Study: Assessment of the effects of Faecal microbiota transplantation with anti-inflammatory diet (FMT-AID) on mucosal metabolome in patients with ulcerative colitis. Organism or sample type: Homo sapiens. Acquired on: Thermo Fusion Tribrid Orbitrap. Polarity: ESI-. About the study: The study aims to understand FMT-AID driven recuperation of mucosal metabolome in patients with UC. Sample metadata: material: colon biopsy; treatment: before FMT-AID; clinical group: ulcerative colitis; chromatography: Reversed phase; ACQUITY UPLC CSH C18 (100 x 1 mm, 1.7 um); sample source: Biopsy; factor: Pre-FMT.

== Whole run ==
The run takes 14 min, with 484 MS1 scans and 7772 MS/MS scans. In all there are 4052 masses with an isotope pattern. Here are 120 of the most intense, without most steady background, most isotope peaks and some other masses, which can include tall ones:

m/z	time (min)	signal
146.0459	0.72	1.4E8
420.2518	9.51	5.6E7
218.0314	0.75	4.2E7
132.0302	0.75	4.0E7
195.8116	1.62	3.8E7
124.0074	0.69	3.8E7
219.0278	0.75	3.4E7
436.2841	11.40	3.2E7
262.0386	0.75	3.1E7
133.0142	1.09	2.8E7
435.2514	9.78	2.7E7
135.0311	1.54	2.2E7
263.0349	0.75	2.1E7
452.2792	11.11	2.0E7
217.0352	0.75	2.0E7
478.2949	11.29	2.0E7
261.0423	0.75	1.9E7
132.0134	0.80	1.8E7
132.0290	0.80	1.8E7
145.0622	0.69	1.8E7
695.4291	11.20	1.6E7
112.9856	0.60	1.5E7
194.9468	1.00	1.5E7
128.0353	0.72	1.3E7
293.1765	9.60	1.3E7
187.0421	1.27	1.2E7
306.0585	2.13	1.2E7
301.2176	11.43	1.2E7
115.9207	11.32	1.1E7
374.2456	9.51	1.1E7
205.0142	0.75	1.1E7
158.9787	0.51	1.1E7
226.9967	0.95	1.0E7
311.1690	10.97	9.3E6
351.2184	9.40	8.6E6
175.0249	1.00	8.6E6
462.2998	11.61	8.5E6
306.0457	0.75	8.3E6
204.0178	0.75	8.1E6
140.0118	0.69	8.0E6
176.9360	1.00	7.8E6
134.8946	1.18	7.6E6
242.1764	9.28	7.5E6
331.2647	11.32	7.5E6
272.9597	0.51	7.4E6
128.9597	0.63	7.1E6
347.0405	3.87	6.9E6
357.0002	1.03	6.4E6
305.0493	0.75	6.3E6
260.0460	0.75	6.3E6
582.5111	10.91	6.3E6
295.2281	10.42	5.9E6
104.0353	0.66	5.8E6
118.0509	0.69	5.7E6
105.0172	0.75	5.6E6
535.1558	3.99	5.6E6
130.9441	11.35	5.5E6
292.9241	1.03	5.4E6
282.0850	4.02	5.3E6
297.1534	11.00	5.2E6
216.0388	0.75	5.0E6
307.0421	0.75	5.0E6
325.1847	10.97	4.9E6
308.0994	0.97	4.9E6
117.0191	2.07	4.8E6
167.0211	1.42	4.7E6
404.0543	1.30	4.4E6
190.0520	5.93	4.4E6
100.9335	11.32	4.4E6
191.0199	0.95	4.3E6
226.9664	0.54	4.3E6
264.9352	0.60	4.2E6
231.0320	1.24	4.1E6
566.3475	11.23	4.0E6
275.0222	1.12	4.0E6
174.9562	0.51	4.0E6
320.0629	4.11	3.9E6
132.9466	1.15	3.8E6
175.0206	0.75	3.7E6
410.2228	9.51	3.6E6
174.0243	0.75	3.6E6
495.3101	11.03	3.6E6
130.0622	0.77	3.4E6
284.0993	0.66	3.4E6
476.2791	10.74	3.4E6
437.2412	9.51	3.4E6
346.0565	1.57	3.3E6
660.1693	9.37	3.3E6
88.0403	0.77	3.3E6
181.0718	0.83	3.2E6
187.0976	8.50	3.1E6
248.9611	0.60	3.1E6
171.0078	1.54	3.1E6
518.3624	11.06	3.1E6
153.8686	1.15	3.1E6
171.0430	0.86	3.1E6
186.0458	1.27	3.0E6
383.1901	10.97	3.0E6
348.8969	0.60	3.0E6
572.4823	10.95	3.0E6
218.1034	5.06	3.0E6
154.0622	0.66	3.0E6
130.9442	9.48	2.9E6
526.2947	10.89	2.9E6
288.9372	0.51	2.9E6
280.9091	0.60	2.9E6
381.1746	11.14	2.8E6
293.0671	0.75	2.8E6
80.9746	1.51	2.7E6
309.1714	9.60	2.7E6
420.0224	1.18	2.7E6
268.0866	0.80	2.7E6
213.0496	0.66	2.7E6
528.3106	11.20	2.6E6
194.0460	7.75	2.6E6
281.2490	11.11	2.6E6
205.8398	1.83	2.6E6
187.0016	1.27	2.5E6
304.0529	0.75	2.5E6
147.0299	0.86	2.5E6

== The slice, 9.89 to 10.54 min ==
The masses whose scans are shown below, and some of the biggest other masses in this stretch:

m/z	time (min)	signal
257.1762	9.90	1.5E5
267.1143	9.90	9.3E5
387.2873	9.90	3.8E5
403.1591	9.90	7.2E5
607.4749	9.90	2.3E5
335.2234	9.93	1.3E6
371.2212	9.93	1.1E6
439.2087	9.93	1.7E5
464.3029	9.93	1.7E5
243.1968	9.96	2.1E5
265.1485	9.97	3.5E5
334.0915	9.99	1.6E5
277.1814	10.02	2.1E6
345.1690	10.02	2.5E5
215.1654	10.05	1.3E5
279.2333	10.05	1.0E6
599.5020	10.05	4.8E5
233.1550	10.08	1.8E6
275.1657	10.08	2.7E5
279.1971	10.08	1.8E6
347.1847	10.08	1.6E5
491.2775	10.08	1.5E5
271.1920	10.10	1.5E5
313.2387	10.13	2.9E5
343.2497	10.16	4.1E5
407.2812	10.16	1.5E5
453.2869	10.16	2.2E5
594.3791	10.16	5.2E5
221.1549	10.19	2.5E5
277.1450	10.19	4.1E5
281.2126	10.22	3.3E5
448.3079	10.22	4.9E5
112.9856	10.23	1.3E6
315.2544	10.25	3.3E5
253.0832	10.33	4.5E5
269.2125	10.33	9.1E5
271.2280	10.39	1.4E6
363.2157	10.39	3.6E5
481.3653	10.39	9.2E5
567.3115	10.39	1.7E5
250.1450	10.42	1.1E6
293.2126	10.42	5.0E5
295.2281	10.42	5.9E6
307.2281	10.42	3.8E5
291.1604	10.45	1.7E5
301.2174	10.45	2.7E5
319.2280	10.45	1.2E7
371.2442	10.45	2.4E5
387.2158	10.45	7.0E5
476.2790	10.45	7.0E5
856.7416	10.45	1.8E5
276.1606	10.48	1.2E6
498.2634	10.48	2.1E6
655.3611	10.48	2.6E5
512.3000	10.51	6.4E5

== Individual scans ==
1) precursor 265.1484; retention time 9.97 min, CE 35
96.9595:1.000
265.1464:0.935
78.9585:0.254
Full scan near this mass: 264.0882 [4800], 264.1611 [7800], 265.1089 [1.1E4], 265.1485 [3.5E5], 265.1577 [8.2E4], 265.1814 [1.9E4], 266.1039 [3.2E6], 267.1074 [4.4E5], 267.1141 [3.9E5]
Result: [M-H]- of C12H26O4S; probably Dodecyl sulfate, CCCCCCCCCCCCOS(=O)(=O)O or a near isomer. Confidence 0.81.
Peak assignments: m/z 265.1464 C12H25O4S- (precursor) | m/z 96.9595 HO4S-

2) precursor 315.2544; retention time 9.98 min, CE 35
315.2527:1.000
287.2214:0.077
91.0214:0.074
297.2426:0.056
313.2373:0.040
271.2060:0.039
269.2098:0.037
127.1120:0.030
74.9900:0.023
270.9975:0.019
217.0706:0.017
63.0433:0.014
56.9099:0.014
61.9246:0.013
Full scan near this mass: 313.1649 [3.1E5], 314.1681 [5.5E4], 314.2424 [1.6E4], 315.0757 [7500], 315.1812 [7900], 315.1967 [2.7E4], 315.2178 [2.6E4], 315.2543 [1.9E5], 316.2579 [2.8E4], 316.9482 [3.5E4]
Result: Ion C18H35O4-, likely [M-H]- of C18H36O4; structure open.

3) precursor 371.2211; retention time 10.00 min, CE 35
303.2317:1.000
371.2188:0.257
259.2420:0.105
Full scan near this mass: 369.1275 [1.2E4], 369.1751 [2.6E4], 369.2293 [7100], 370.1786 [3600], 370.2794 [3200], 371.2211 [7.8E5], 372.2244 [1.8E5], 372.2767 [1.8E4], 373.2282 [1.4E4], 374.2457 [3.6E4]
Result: Probably FA 20:4, C20H32O2, as [M-H+HCOONa]-. This ion alone may not settle the call. Confidence 0.83.
Peak assignments: m/z 371.2188 C21H32NaO4- (precursor) | m/z 303.2317 C20H31O2- (CHNaO2 lost) | m/z 259.2420 C19H31-

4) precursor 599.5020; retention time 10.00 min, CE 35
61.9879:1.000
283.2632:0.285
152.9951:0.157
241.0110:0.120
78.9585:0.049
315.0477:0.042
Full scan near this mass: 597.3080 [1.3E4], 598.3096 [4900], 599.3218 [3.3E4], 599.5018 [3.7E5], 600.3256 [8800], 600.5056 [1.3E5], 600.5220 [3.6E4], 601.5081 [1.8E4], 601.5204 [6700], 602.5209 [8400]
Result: Formula candidates: C34H67N2O6- 0.57. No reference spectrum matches.

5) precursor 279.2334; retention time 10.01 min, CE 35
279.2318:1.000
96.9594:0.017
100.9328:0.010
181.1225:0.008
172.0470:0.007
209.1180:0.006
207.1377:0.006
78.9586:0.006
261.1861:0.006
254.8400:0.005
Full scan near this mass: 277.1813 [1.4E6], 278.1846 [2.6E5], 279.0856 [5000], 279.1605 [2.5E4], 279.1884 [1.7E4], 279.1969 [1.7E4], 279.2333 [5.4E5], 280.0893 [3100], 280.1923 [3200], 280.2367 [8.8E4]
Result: Ion formula C18H31O2-; adduct and structure open.

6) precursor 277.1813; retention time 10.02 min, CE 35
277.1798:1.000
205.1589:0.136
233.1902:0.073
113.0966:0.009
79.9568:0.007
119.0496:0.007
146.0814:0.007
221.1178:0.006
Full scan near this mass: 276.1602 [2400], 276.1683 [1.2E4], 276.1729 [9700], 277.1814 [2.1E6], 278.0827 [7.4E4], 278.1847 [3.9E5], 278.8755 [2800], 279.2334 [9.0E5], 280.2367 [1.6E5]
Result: Ion formula C17H25O3-; adduct and structure open. Confidence 1.00.
Peak assignments: m/z 277.1798 C17H25O3- (precursor) | m/z 233.1902 C16H25O- (CO2 lost) | m/z 221.1178 C13H17O3- (C4H8 lost) | m/z 205.1589 C14H21O- (C3H4O2 lost) | m/z 119.0496 C8H7O- | m/z 113.0966 C7H13O-

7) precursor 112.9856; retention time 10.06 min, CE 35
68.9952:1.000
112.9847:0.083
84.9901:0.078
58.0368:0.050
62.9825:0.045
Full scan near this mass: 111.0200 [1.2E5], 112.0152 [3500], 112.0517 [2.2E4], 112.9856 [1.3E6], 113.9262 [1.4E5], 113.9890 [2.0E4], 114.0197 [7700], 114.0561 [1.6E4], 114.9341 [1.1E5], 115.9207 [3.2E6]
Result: [M-H]- of C2HF3O2; best candidate, uncertain: Trifluoroacetic acid, O=C(O)C(F)(F)F. Confidence 0.51.
Ranked candidates for C2HF3O2 [M-H]-: Trifluoroacetic acid, O=C(O)C(F)(F)F, p=0.51 | 2,2-difluoro-2-hydroxyacetyl fluoride, O=C(F)C(O)(F)F, p=0.19 | difluoromethyl carbonofluoridate, O=C(F)OC(F)F, p=0.03 | none of these, p=0.27
Peak assignments: m/z 112.9847 C2F3O2- (precursor) | m/z 84.9901 CF3O- (CO lost) | m/z 68.9952 CF3- (CO2 lost)

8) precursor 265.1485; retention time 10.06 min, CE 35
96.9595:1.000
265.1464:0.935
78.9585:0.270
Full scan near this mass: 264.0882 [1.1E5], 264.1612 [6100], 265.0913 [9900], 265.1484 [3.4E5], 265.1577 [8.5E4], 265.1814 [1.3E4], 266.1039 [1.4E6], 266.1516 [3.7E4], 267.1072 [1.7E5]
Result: [M-H]- of C12H26O4S; probably Dodecyl sulfate, CCCCCCCCCCCCOS(=O)(=O)O or a near isomer. Confidence 0.81. Class: Organic sulfuric acids and derivatives.
Peak assignments: m/z 265.1464 C12H25O4S- (precursor) | m/z 96.9595 HO4S-

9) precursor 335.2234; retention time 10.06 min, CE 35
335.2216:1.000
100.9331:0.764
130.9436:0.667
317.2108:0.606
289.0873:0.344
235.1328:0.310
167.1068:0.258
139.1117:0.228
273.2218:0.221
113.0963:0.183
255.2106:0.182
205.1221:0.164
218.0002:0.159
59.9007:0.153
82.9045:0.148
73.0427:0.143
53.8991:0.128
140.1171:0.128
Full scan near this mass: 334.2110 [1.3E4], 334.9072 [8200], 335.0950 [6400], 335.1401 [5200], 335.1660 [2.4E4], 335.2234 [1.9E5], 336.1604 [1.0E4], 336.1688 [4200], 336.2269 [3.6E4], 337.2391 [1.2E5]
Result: Ion formula C20H31O4-; adduct and structure open.

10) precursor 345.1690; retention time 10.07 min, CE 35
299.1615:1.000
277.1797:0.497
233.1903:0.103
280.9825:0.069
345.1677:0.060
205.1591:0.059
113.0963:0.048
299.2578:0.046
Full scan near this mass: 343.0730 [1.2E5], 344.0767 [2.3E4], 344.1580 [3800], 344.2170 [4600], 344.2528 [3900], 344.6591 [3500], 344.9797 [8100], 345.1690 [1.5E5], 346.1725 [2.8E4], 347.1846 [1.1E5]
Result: Ion formula C18H26NaO5-; adduct and structure open. This ion alone may not settle the call. Confidence 0.91.
Peak assignments: m/z 345.1677 C18H26NaO5- (precursor) | m/z 299.1615 C17H24NaO3- (CH2O2 lost) | m/z 277.1797 C17H25O3- (CHNaO2 lost) | m/z 233.1903 C16H25O- | m/z 205.1591 C14H21O- | m/z 113.0963 C7H13O-

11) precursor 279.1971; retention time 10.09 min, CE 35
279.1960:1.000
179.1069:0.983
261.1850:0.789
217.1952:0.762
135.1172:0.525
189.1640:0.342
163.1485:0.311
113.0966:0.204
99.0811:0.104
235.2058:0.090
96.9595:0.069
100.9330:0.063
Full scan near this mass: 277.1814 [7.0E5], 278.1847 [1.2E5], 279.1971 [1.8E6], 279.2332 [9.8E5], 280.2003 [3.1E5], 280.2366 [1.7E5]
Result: C17H28O3, seen as [M-H]-: FA 17:3;O.
Peak assignments: m/z 279.1960 C17H27O3- (precursor) | m/z 261.1850 C17H25O2- (H2O lost) | m/z 235.2058 C16H27O- (CO2 lost) | m/z 217.1952 C16H25- (CH2O3 lost) | m/z 189.1640 C14H21- (C3H6O3 lost) | m/z 179.1069 C11H15O2- | m/z 163.1485 C12H19- | m/z 135.1172 C10H15- | m/z 113.0966 C7H13O-

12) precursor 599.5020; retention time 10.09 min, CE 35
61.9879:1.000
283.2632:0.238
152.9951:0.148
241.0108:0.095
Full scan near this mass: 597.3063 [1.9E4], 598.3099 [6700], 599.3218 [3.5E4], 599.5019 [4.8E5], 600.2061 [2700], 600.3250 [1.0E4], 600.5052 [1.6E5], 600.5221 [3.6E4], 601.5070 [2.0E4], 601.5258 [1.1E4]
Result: Formula candidates: C34H67N2O6- 0.66. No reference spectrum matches.

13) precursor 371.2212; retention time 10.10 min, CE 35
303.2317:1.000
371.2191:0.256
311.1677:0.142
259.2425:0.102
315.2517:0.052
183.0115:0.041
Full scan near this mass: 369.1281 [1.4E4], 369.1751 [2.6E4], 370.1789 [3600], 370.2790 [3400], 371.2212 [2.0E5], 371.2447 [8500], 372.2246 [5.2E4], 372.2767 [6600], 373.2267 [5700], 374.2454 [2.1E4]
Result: Probably FA 20:4, C20H32O2, as [M-H+HCOONa]-. This ion alone may not settle the call. Confidence 0.83.
Peak assignments: m/z 371.2191 C21H32NaO4- (precursor) | m/z 303.2317 C20H31O2- (CHNaO2 lost) | m/z 259.2425 C19H31-

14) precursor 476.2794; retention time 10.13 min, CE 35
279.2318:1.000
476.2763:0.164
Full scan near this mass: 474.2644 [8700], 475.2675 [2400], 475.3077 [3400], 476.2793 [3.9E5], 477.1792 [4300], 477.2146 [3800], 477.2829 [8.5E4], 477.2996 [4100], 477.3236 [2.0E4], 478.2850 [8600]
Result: Level 3: LPE 18:2 | C23H44NO7P | [M-H]-.
Peak assignments: m/z 476.2763 C23H43NO7P- (precursor) | m/z 279.2318 C18H31O2-

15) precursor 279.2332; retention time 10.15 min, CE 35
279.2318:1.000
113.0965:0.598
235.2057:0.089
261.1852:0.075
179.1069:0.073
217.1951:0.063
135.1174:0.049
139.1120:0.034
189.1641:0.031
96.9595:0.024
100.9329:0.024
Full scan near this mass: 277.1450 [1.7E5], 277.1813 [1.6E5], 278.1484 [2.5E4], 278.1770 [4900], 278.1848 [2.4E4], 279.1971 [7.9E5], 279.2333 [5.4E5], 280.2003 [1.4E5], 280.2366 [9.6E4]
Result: Ion formula C18H31O2-; adduct and structure open. May be an in-source fragment. Confidence 1.00.
Peak assignments: m/z 279.2318 C18H31O2- (precursor) | m/z 235.2057 C16H27O- (C2H4O lost) | m/z 217.1951 C16H25- (C2H6O2 lost) | m/z 189.1641 C14H21- (C4H10O2 lost) | m/z 179.1069 C11H15O2- | m/z 139.1120 C9H15O- | m/z 135.1174 C10H15- | m/z 113.0965 C7H13O-

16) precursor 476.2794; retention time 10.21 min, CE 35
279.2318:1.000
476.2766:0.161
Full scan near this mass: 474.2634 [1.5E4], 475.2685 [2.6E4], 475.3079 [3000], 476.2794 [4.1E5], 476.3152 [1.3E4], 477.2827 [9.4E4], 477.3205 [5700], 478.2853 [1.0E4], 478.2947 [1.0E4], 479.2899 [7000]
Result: lysophosphatidylethanolamine; LPE 18:2; C23H44NO7P; [M-H]-. The chain is known only by its carbons and double bonds.
Peak assignments: m/z 476.2766 C23H43NO7P- (precursor) | m/z 279.2318 C18H31O2-

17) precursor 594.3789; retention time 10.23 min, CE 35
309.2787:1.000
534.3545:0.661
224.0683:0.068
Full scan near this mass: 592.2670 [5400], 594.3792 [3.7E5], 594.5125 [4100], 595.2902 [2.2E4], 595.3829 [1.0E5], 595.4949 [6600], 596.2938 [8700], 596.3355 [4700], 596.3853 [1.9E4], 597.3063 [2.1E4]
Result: Level 3: LPC 20:1 | C28H56NO7P | [M+HCOO]-. The chain is known only by its carbons and double bonds.
Peak assignments: m/z 534.3545 C27H53NO7P- (C2H4O2 lost) | m/z 309.2787 C20H37O2- | m/z 224.0683 C7H15NO5P-

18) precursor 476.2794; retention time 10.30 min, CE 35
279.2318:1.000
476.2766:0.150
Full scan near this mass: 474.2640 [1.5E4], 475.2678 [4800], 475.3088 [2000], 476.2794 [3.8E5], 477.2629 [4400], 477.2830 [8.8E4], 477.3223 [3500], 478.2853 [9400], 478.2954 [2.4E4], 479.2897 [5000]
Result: [M-H]- of LPE 18:2, C23H44NO7P (rule-based lipid annotation). Double-bond position and branching are not determined.
Peak assignments: m/z 476.2766 C23H43NO7P- (precursor) | m/z 279.2318 C18H31O2-

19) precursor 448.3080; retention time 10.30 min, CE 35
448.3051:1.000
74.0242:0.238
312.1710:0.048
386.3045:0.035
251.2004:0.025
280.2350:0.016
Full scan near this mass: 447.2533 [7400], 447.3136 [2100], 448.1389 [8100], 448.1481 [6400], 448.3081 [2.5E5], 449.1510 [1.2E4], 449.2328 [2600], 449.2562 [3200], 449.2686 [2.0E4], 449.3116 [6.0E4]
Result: Ion C26H42NO5-, likely [M-H]- of C26H43NO5; structure open. Confidence 0.99. Class: Steroids and steroid derivatives.
Ranked candidates for C26H43NO5 [M-H]-: glycodeoxycholic acid, CC(CCC(=O)NCC(=O)O)C1CCC2C3CCC4CC(O)CCC4(C)C3CC(O)C12C, p=0.26 | Glycohyodeoxycholic acid, CC(CCC(=O)NCC(=O)O)C1CCC2C3CC(O)C4CC(O)CCC4(C)C3CCC12C, p=0.17 | Glycoursodeoxycholic acid, CC(CCC(=O)NCC(=O)O)C1CCC2C3C(O)CC4CC(O)CCC4(C)C3CCC12C, p=0.11 | none of these, p=0.46
Peak assignments: m/z 448.3051 C26H42NO5- (precursor) | m/z 386.3045 C25H40NO2- (CH2O3 lost) | m/z 251.2004 C16H27O2- | m/z 74.0242 C2H4NO2-

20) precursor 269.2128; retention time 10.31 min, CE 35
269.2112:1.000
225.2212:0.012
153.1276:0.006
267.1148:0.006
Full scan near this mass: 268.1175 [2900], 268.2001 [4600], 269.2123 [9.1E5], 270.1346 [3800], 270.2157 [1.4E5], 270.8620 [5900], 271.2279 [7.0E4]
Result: Ion formula C16H29O3-; adduct and structure open. May be an in-source fragment. Confidence 0.96.
Peak assignments: m/z 269.2112 C16H29O3- (precursor) | m/z 225.2212 C15H29O- (CO2 lost) | m/z 153.1276 C10H17O-

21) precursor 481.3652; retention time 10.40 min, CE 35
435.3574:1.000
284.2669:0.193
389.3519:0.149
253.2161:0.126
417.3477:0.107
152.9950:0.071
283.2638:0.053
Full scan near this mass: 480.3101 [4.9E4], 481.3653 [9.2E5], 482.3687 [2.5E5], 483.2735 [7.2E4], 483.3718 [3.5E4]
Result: Tentative composition C27H49N2O5-. Confidence 0.51.
Peak assignments: m/z 435.3574 C26H47N2O3- (CH2O2 lost) | m/z 417.3477 C26H45N2O2- (CH2O2 + H2O lost) | m/z 389.3519 C25H45N2O- (C2H4O4 lost) | m/z 283.2638 C18H35O2- | m/z 253.2161 C16H29O2-

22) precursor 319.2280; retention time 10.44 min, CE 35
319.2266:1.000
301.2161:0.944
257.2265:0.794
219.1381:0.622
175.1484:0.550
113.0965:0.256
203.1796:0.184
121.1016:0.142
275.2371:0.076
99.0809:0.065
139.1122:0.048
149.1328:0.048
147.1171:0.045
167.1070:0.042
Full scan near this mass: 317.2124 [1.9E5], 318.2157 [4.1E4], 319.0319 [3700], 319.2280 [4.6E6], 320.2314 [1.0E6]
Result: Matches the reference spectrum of FA 20:4;O: C20H32O3, ion [M-H]-. The places of the oxygens and of any double bond are not determined.
Peak assignments: m/z 319.2266 C20H31O3- (precursor) | m/z 301.2161 C20H29O2- (H2O lost) | m/z 275.2371 C19H31O- (CO2 lost) | m/z 257.2265 C19H29- (CH2O3 lost) | m/z 219.1381 C14H19O2- | m/z 203.1796 C15H23- | m/z 175.1484 C13H19- | m/z 167.1070 C10H15O2- | m/z 149.1328 C11H17- | m/z 147.1171 C11H15- | m/z 139.1122 C9H15O- | m/z 121.1016 C9H13- | m/z 113.0965 C7H13O-

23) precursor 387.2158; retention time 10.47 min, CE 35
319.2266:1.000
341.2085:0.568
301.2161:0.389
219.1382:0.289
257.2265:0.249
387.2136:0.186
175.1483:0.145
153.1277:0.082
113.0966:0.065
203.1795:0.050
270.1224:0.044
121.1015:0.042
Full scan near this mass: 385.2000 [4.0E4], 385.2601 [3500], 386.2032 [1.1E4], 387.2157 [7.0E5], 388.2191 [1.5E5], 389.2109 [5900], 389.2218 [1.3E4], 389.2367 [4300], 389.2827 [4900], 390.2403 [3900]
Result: Comes out with scan 22, and together they fit one molecule, C20H32O3, as [M-H]- there and [M-H+HCOONa]- here. The ion is then C21H32NaO5-.
Peak assignments: m/z 387.2136 C21H32NaO5- (precursor) | m/z 341.2085 C20H30NaO3- (CH2O2 lost) | m/z 319.2266 C20H31O3- (CHNaO2 lost) | m/z 301.2161 C20H29O2- (CH3NaO3 lost) | m/z 257.2265 C19H29- | m/z 219.1382 C14H19O2- | m/z 203.1795 C15H23- | m/z 175.1483 C13H19- | m/z 153.1277 C10H17O- | m/z 121.1015 C9H13- | m/z 113.0966 C7H13O-

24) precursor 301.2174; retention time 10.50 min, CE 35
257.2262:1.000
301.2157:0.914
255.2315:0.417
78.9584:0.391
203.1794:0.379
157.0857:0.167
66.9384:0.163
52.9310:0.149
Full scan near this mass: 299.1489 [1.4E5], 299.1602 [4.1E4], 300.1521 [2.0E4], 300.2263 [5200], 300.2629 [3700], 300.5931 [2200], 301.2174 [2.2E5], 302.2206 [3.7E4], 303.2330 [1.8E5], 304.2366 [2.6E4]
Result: Ion formula C20H29O2-; adduct and structure open. May be an in-source fragment. Confidence 0.99.
Peak assignments: m/z 301.2157 C20H29O2- (precursor) | m/z 257.2262 C19H29- (CO2 lost) | m/z 203.1794 C15H23- (C5H6O2 lost)

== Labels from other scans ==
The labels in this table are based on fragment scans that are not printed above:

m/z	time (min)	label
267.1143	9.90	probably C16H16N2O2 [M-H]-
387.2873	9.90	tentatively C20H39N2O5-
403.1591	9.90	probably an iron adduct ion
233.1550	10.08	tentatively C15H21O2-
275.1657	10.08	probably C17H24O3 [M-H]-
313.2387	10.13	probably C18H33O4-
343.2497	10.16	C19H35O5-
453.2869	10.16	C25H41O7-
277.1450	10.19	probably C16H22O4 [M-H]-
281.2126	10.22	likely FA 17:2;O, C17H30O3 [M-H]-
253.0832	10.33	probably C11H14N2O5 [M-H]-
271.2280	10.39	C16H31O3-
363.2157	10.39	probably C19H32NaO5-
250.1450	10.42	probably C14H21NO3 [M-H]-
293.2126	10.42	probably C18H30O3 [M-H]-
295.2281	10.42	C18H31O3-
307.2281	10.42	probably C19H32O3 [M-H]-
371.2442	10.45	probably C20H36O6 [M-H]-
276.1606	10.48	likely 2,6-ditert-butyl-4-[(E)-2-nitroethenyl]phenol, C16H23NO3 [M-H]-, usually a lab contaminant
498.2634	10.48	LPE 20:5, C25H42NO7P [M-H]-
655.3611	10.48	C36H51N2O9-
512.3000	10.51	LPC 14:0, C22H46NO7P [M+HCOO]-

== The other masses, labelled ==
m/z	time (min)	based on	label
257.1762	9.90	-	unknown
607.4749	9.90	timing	probably [2M-H]- of the molecule that gives 371.2212 (likely FA 20:4)
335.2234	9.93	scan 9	probably C20H31O4-
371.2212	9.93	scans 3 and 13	likely FA 20:4, C20H32O2 [M-H+HCOONa]-
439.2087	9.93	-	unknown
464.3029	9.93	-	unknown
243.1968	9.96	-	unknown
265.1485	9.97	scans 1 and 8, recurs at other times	likely Dodecyl sulfate or an isomer, C12H26O4S [M-H]-, usually a lab contaminant (perhaps background, or a peak's tail)
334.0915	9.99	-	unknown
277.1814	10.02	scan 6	C17H25O3-
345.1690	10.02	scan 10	probably C18H26NaO5-
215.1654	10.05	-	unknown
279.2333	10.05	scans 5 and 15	probably C18H31O2-
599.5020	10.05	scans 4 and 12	unknown
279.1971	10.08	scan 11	putatively FA 17:3;O, C17H28O3 [M-H]-
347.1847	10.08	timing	probably [M-H+HCOONa]- of the molecule that gives 279.1971 (putatively FA 17:3;O)
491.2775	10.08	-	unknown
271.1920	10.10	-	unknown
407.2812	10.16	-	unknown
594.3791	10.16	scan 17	LPC 20:1, C28H56NO7P [M+HCOO]-
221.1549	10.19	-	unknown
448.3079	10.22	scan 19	probably C26H43NO5 [M-H]-
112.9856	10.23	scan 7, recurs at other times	tentatively Trifluoroacetic acid, C2HF3O2 [M-H]-, usually a lab contaminant (perhaps background, or a peak's tail)
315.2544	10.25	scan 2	probably C18H36O4 [M-H]-
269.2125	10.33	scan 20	C16H29O3-
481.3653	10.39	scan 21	tentatively C27H49N2O5-
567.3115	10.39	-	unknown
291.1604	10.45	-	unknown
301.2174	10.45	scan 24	C20H29O2-
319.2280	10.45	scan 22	putatively FA 20:4;O, C20H32O3 [M-H]-
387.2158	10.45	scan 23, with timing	probably [M-H+HCOONa]- of the molecule that gives 319.2280 (putatively FA 20:4;O)
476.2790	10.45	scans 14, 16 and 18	LPE 18:2, C23H44NO7P [M-H]-
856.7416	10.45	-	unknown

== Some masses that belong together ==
- At 9.93 min, 2 masses probably come from one molecule, likely FA 20:4 (C20H32O2): 371.2212 [M-H+HCOONa]- and 607.4749 [2M-H]-.
- At 10.08 min, 2 masses probably come from one molecule, putatively FA 17:3;O (C17H28O3): 279.1971 [M-H]- and 347.1847 [M-H+HCOONa]-.
- At 10.45 min, 2 masses probably come from one molecule, putatively FA 20:4;O (C20H32O3): 319.2280 [M-H]- and 387.2158 [M-H+HCOONa]-.